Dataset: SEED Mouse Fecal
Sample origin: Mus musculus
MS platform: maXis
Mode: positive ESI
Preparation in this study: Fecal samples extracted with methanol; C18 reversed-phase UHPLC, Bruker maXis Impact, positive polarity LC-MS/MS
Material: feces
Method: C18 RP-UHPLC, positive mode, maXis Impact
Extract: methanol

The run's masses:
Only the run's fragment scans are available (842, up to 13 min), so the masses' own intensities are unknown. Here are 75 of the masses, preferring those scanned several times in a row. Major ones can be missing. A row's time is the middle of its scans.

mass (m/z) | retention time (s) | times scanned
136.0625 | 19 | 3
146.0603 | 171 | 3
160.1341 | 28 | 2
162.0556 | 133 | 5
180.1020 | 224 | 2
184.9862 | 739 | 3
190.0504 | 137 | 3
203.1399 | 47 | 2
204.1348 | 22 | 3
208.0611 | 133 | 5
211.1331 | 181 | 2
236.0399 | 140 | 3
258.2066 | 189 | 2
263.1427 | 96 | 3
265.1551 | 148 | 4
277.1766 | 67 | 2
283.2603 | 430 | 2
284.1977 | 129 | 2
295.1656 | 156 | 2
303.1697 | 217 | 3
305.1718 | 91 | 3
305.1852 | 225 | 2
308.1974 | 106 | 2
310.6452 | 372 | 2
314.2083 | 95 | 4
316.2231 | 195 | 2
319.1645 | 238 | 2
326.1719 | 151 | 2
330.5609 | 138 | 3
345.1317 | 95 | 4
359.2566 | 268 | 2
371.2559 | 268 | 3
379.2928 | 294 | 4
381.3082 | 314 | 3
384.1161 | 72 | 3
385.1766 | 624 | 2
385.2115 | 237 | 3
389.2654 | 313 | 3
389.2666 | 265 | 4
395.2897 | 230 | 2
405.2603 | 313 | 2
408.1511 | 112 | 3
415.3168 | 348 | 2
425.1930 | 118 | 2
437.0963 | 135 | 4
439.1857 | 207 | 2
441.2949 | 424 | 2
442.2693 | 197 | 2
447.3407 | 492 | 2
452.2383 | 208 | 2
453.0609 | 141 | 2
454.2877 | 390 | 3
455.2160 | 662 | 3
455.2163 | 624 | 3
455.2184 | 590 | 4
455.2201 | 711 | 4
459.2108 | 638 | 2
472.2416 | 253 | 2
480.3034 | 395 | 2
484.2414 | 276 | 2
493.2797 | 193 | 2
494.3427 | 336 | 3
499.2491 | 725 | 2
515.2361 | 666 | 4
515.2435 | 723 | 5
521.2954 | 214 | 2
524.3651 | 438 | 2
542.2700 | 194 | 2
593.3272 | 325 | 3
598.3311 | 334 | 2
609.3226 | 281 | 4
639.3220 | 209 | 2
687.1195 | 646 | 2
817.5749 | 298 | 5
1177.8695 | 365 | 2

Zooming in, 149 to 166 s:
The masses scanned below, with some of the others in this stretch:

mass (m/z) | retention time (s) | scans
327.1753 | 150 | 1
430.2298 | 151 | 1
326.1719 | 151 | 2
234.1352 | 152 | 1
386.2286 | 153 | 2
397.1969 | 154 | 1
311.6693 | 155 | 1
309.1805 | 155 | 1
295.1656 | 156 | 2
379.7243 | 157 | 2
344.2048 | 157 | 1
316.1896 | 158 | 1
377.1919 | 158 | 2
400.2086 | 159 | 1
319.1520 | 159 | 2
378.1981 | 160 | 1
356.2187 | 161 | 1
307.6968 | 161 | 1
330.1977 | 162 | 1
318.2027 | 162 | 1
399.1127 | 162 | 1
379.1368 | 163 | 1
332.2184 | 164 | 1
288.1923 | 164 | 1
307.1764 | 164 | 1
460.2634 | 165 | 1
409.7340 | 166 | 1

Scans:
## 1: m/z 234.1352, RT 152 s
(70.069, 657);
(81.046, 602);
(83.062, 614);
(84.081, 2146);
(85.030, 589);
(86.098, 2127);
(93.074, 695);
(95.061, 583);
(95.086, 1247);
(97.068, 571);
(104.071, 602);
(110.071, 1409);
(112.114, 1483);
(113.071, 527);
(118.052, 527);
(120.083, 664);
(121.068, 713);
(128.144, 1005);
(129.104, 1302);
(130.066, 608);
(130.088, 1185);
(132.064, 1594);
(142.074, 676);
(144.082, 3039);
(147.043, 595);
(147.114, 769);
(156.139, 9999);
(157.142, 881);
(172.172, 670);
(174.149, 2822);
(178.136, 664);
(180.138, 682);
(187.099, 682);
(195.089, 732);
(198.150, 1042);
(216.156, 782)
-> By mass alone: 132.064 C5H10NO3+, 129.104 C6H13N2O+, 128.144 C8H18N+, 104.071 C4H10NO2+, 95.086 C7H11+, 95.061 C5H7N2+, 86.098 C5H12N+, 85.030 C4H5O2+, 84.081 C5H10N+, 83.062 C4H7N2+, 81.046 C4H5N2+.

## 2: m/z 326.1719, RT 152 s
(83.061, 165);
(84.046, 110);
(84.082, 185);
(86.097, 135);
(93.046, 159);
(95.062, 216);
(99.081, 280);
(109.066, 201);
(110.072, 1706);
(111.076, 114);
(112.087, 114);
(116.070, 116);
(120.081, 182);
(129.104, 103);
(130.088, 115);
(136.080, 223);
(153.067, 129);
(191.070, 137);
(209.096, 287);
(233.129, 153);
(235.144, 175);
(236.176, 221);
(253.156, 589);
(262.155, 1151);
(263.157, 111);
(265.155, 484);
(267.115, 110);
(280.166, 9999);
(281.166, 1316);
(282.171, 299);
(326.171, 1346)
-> C15H24N3O5+; most likely C15H23N3O5 as [M+H]+. No structure assigned. Likely class: Carboxylic acids and derivatives.
Possible structures for C15H23N3O5 [M+H]+ (probability):
- O=C(O)CCCCCCCC(=O)NC(Cc1cnc[nH]1)C(=O)O (in silico), p=0.20
- other, p=0.80
Fragment ions:
- 326.171: C15H24N3O5+ precursor
- 280.166: C14H22N3O3+ (CH2O2 lost)
- 265.155: C14H21N2O3+ (CH3NO2 lost)
- 262.155: C14H20N3O2+ (CH2O2 + H2O lost)
- 253.156: C13H21N2O3+ (C2H3NO2 lost)

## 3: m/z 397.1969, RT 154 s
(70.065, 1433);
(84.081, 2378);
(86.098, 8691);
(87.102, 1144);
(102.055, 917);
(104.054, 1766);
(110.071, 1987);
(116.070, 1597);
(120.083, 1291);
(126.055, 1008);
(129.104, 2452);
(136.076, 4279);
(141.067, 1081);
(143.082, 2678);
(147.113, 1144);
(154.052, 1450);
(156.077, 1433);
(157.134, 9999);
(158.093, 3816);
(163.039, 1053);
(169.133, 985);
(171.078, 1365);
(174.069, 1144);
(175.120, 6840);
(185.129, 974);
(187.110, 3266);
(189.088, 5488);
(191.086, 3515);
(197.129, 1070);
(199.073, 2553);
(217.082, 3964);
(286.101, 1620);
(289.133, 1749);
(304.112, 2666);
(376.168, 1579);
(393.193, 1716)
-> By mass alone: 116.070 C5H10NO2+, 102.055 C4H8NO2+, 86.098 C5H12N+, 84.081 C5H10N+, 70.065 C4H8N+.

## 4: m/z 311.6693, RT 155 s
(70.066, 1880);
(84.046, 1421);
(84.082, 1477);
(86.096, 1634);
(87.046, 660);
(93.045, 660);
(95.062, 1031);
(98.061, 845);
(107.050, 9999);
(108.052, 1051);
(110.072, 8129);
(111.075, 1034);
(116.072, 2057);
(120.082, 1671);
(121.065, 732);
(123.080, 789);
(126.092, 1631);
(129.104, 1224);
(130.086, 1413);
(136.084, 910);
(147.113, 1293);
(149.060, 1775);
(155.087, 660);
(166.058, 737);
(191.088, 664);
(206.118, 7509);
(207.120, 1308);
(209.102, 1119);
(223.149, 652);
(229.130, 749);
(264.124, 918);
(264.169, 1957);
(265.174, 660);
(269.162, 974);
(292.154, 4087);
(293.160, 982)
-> By mass alone: 95.062 C5H7N2+, 87.046 C4H7O2+, 86.096 C5H12N+, 84.082 C5H10N+, 84.046 C4H6NO+, 70.066 C4H8N+.

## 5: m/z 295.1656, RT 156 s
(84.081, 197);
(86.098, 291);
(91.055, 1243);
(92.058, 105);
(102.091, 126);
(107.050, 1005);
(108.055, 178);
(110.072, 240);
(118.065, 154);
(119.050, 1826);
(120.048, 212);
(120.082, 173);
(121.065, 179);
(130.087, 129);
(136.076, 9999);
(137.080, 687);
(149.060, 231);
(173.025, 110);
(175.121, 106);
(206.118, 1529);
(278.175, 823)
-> Likely H-Tyr-Ile-OH, CCC(C)C(NC(=O)C(N)Cc1ccc(O)cc1)C(=O)O or a close isomer (C15H22N2O4, [M+H]+).
Possible structures for C15H22N2O4 [M+H]+ (probability):
- H-Tyr-Ile-OH, CCC(C)C(NC(=O)C(N)Cc1ccc(O)cc1)C(=O)O, p=0.36
- H-Tyr-Leu-OH, CC(C)CC(NC(=O)C(N)Cc1ccc(O)cc1)C(=O)O, p=0.19
- H-Leu-Tyr-OH, CC(C)CC(N)C(=O)NC(Cc1ccc(O)cc1)C(=O)O, p=0.04
- other, p=0.41
Fragment ions:
- 206.118: C12H16NO2+ (C3H7NO2 lost)
- 136.076: C8H10NO+
- 119.050: C8H7O+
- 107.050: C7H7O+
- 91.055: C7H7+

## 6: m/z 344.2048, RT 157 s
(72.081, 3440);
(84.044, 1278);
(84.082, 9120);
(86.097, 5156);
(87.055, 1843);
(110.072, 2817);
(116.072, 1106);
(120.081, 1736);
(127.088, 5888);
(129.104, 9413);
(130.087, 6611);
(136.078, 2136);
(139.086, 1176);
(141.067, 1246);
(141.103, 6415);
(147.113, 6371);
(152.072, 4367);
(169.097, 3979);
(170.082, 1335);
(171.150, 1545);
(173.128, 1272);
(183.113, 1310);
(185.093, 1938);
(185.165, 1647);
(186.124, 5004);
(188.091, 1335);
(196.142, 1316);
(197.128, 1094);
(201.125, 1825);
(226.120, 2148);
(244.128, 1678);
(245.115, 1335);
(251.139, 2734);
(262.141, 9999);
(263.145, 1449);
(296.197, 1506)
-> By mass alone: 129.104 C6H13N2O+, 87.055 C3H7N2O+, 86.097 C5H12N+, 84.082 C5H10N+, 72.081 C4H10N+. Ranked ion formulas (unconfirmed): C18H26N5O2+ 0.33.

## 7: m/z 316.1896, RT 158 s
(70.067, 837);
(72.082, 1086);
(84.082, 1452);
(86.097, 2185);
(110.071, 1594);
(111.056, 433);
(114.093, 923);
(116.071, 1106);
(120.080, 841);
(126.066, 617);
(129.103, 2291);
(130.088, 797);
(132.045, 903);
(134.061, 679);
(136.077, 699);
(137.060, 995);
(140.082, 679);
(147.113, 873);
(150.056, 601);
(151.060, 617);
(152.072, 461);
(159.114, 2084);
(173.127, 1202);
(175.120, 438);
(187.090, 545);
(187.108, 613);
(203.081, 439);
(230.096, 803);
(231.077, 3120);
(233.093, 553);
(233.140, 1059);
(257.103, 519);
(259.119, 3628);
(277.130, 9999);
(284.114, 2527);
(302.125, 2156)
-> By mass alone: 116.071 C5H10NO2+, 114.093 C6H12NO+, 86.097 C5H12N+, 84.082 C5H10N+, 72.082 C4H10N+.

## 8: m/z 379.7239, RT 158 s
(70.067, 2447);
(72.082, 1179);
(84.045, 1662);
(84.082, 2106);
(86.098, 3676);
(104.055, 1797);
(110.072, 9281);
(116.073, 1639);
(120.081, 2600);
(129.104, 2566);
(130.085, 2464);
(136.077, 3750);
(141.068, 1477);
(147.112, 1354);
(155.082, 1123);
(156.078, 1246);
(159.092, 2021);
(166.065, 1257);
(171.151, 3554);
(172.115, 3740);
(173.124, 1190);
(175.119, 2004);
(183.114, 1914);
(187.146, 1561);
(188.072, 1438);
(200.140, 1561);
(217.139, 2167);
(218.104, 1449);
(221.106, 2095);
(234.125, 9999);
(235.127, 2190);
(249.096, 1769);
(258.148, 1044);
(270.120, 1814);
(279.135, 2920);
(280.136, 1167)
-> By mass alone: 129.104 C6H13N2O+, 86.098 C5H12N+, 84.082 C5H10N+, 84.045 C4H6NO+, 72.082 C4H10N+, 70.067 C4H8N+.

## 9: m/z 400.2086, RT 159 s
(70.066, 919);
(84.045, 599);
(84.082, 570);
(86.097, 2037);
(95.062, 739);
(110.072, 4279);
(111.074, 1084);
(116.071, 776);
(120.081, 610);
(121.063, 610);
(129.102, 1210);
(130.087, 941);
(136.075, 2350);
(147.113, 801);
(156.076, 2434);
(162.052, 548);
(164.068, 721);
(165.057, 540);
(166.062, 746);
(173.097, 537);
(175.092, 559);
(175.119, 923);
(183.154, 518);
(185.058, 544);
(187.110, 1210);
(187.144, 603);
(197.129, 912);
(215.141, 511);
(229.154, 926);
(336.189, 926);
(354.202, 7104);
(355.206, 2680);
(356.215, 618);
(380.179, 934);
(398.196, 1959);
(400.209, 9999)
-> Best ion formula, uncertain: C18H30N3O7+. This scan alone may not settle the call.
Possible structures for C18H29N3O7 [M+H]+ (probability):
- O=C(CCCCCCCC(=O)OCC(O)CO)NC(Cc1cnc[nH]1)C(=O)O (in silico), p=0.08
- CCC(CO)(CO)COC(=O)CCCCC(=O)NC(Cc1cnc[nH]1)C(=O)O (in silico), p=0.03
- other, p=0.89
Fragment ions:
- 400.209: C18H30N3O7+ precursor
- 356.215: C17H30N3O5+ (CO2 lost)
- 354.202: C17H28N3O5+ (CH2O2 lost)
- 336.189: C17H26N3O4+ (CH2O2 + H2O lost)
- 229.154: C11H21N2O3+
- 215.141: C15H19O+
- 197.129: C10H17N2O2+
- 187.144: C9H19N2O2+
- 185.058: C12H9O2+
- 173.097: C12H13O+
- 166.062: C7H8N3O2+
- 156.076: C6H10N3O2+
- 147.113: C6H15N2O2+
- 136.075: C8H10NO+
- 130.087: C6H12NO2+
- 129.102: C6H13N2O+
- 121.063: C8H9O+
- 120.081: C8H10N+
- 116.071: C5H10NO2+
- 110.072: C5H8N3+
- 86.097: C5H12N+
- 84.082: C5H10N+
- 84.045: C4H6NO+
- 70.066: C4H8N+

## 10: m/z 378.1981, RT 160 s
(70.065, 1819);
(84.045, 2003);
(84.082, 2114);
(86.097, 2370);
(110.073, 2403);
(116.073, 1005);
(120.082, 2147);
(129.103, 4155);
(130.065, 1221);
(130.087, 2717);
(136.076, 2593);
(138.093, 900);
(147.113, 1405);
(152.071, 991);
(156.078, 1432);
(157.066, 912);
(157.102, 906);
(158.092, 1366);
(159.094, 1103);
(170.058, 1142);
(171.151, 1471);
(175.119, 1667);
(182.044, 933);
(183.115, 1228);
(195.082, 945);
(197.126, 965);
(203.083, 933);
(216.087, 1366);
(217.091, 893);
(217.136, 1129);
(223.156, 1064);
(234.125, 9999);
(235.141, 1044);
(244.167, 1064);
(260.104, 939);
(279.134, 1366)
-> C17H29N3NaO5+; most likely C17H29N3O5 as [M+Na]+. No structure assigned. Another ion of the same compound would help confirm this.
Fragment ions:
- 216.087: C9H14NO5+
- 195.082: C14H11O+
- 182.044: C8H8NO4+
- 175.119: C9H16N2Na+
- 171.151: C9H19N2O+
- 157.102: C12H13+
- 157.066: C11H9O+
- 152.071: C8H10NO2+
- 136.076: C8H10NO+
- 130.087: C6H12NO2+
- 130.065: C9H8N+
- 129.103: C6H13N2O+
- 86.097: C5H12N+
- 84.082: C5H10N+
- 84.045: C4H6NO+
- 70.065: C4H8N+

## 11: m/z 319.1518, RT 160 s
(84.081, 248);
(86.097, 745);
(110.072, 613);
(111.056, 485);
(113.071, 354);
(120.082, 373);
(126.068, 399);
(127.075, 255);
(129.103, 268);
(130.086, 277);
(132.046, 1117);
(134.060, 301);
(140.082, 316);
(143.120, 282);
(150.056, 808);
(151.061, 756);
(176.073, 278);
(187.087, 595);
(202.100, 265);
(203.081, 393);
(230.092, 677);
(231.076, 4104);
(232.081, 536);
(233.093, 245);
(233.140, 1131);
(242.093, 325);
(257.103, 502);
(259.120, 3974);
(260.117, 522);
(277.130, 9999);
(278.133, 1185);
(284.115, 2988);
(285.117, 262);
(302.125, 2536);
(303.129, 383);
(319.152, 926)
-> Best ion formula, uncertain: C14H19N6O3+. This scan alone may not settle the call.
Fragment ions:
- 319.152: C14H19N6O3+ precursor
- 302.125: C14H16N5O3+ (NH3 lost)
- 284.115: C14H14N5O2+ (H2O + NH3 lost)
- 277.130: C13H17N4O3+ (CH2N2 lost)
- 259.120: C13H15N4O2+ (CH4N2O lost)
- 257.103: C13H13N4O2+ (CH6N2O lost)
- 233.140: C12H17N4O+ (C2H2N2O2 lost)
- 231.076: C12H11N2O3+ (C2H8N4 lost)
- 230.092: C12H12N3O2+ (C2H7N3O lost)
- 187.087: C11H11N2O+
- 151.061: C6H7N4O+
- 150.056: C8H8NO2+
- 132.046: C8H6NO+
- 111.056: C5H7N2O+
- 110.072: C5H8N3+
- 86.097: C5H12N+

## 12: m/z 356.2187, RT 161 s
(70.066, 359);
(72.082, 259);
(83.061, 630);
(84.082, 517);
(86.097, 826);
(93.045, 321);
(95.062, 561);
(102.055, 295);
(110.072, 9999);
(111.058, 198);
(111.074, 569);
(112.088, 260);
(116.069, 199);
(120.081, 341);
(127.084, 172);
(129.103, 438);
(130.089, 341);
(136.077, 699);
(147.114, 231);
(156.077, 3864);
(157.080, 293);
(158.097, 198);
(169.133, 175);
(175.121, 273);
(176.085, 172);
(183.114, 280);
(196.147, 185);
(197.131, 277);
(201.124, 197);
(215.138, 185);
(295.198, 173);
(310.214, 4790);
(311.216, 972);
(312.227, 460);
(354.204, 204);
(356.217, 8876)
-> Comes out with scan 10, and the two masses fit one molecule, C17H29N3O5, as [M+Na]+ there and [M+H]+ here. So this ion is probably C17H30N3O5+.
Fragment ions:
- 356.217: C17H30N3O5+ precursor
- 312.227: C16H30N3O3+ (CO2 lost)
- 310.214: C16H28N3O3+ (CH2O2 lost)
- 156.077: C6H10N3O2+
- 136.077: C8H10NO+
- 129.103: C6H13N2O+
- 110.072: C5H8N3+
- 86.097: C5H12N+
- 84.082: C5H10N+
- 83.061: C4H7N2+

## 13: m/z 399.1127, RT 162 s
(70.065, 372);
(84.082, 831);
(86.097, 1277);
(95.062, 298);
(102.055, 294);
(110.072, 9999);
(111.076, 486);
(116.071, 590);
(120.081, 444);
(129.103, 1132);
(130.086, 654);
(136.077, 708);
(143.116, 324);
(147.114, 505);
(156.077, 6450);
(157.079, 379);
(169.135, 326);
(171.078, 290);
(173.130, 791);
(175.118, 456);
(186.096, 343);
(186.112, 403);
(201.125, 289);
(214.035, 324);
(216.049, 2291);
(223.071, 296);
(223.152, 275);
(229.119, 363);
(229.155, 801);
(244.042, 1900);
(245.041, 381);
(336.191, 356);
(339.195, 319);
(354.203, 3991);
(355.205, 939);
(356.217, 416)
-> By mass alone: 116.071 C5H10NO2+, 86.097 C5H12N+, 84.082 C5H10N+.

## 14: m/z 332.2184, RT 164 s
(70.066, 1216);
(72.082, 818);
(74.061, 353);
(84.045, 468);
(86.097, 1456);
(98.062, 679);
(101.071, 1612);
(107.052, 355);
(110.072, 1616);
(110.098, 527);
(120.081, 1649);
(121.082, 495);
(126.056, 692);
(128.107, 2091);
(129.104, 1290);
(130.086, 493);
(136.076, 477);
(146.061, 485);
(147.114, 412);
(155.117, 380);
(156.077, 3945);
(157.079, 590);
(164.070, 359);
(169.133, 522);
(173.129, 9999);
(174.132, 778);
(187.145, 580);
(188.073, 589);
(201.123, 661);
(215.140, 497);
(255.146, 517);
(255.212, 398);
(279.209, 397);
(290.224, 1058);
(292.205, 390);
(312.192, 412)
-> C15H30N3O5+; most likely C15H29N3O5 as [M+H]+. No structure assigned.
Possible structures for C15H29N3O5 [M+H]+ (probability):
- Thr-Val-Ile, CCC(C)C(NC(=O)C(NC(=O)C(N)C(C)O)C(C)C)C(=O)O, p=0.19
- Thr-Val-Leu, CC(C)CC(NC(=O)C(NC(=O)C(N)C(C)O)C(C)C)C(=O)O, p=0.17
- other, p=0.64
Fragment ions:
- 215.140: C10H19N2O3+
- 201.123: C9H17N2O3+
- 187.145: C9H19N2O2+
- 173.129: C8H17N2O2+
- 169.133: C9H17N2O+
- 156.077: C6H10N3O2+
- 147.114: C6H15N2O2+
- 146.061: C9H8NO+
- 136.076: C8H10NO+
- 130.086: C6H12NO2+
- 128.107: C7H14NO+
- 126.056: C6H8NO2+
- 120.081: C8H10N+
- 110.098: C7H12N+
- 110.072: C5H8N3+
- 101.071: C4H9N2O+
- 86.097: C5H12N+
- 84.045: C4H6NO+
- 72.082: C4H10N+
- 70.066: C4H8N+

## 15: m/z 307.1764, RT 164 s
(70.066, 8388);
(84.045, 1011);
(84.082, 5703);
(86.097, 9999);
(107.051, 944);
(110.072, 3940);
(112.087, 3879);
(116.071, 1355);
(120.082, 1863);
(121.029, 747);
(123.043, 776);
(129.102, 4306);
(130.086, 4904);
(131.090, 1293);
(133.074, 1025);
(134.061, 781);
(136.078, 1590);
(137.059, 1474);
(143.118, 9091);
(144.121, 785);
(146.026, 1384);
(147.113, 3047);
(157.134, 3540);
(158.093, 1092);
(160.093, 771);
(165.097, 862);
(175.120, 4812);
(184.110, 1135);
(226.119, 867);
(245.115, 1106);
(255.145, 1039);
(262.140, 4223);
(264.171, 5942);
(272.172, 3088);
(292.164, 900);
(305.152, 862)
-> Precursor loses HNCO to 264.171. By mass alone: 116.071 C5H10NO2+, 86.097 C5H12N+, 84.082 C5H10N+, 84.045 C4H6NO+, 70.066 C4H8N+.

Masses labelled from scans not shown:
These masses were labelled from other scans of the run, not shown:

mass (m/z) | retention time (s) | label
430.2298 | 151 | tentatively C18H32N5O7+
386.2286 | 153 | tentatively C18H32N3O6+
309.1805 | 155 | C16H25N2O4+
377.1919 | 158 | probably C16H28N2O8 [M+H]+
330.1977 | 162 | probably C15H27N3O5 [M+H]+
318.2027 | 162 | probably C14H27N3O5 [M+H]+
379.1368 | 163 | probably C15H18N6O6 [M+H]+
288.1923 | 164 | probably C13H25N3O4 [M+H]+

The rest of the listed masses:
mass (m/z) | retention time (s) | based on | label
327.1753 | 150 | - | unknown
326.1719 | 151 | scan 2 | probably C15H23N3O5 [M+H]+
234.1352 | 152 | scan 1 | unknown
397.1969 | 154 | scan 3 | unknown
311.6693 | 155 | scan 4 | unknown
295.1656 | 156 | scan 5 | likely H-Tyr-Ile-OH or an isomer, C15H22N2O4 [M+H]+
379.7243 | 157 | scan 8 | unknown
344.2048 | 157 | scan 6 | unknown
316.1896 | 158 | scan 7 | unknown
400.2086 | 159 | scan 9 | tentatively C18H30N3O7+
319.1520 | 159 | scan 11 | tentatively C14H19N6O3+
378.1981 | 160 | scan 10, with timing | probably [M+Na]+ of the molecule that gives 356.2187 (C17H29N3O5)
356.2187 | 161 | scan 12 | probably C17H29N3O5 [M+H]+
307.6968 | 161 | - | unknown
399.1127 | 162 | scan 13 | unknown
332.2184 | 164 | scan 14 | probably C15H29N3O5 [M+H]+
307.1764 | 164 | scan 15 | unknown
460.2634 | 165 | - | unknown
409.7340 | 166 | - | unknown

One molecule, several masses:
- At 161 s, 2 masses probably come from one molecule, C17H29N3O5: 356.2187 [M+H]+ and 378.1981 [M+Na]+.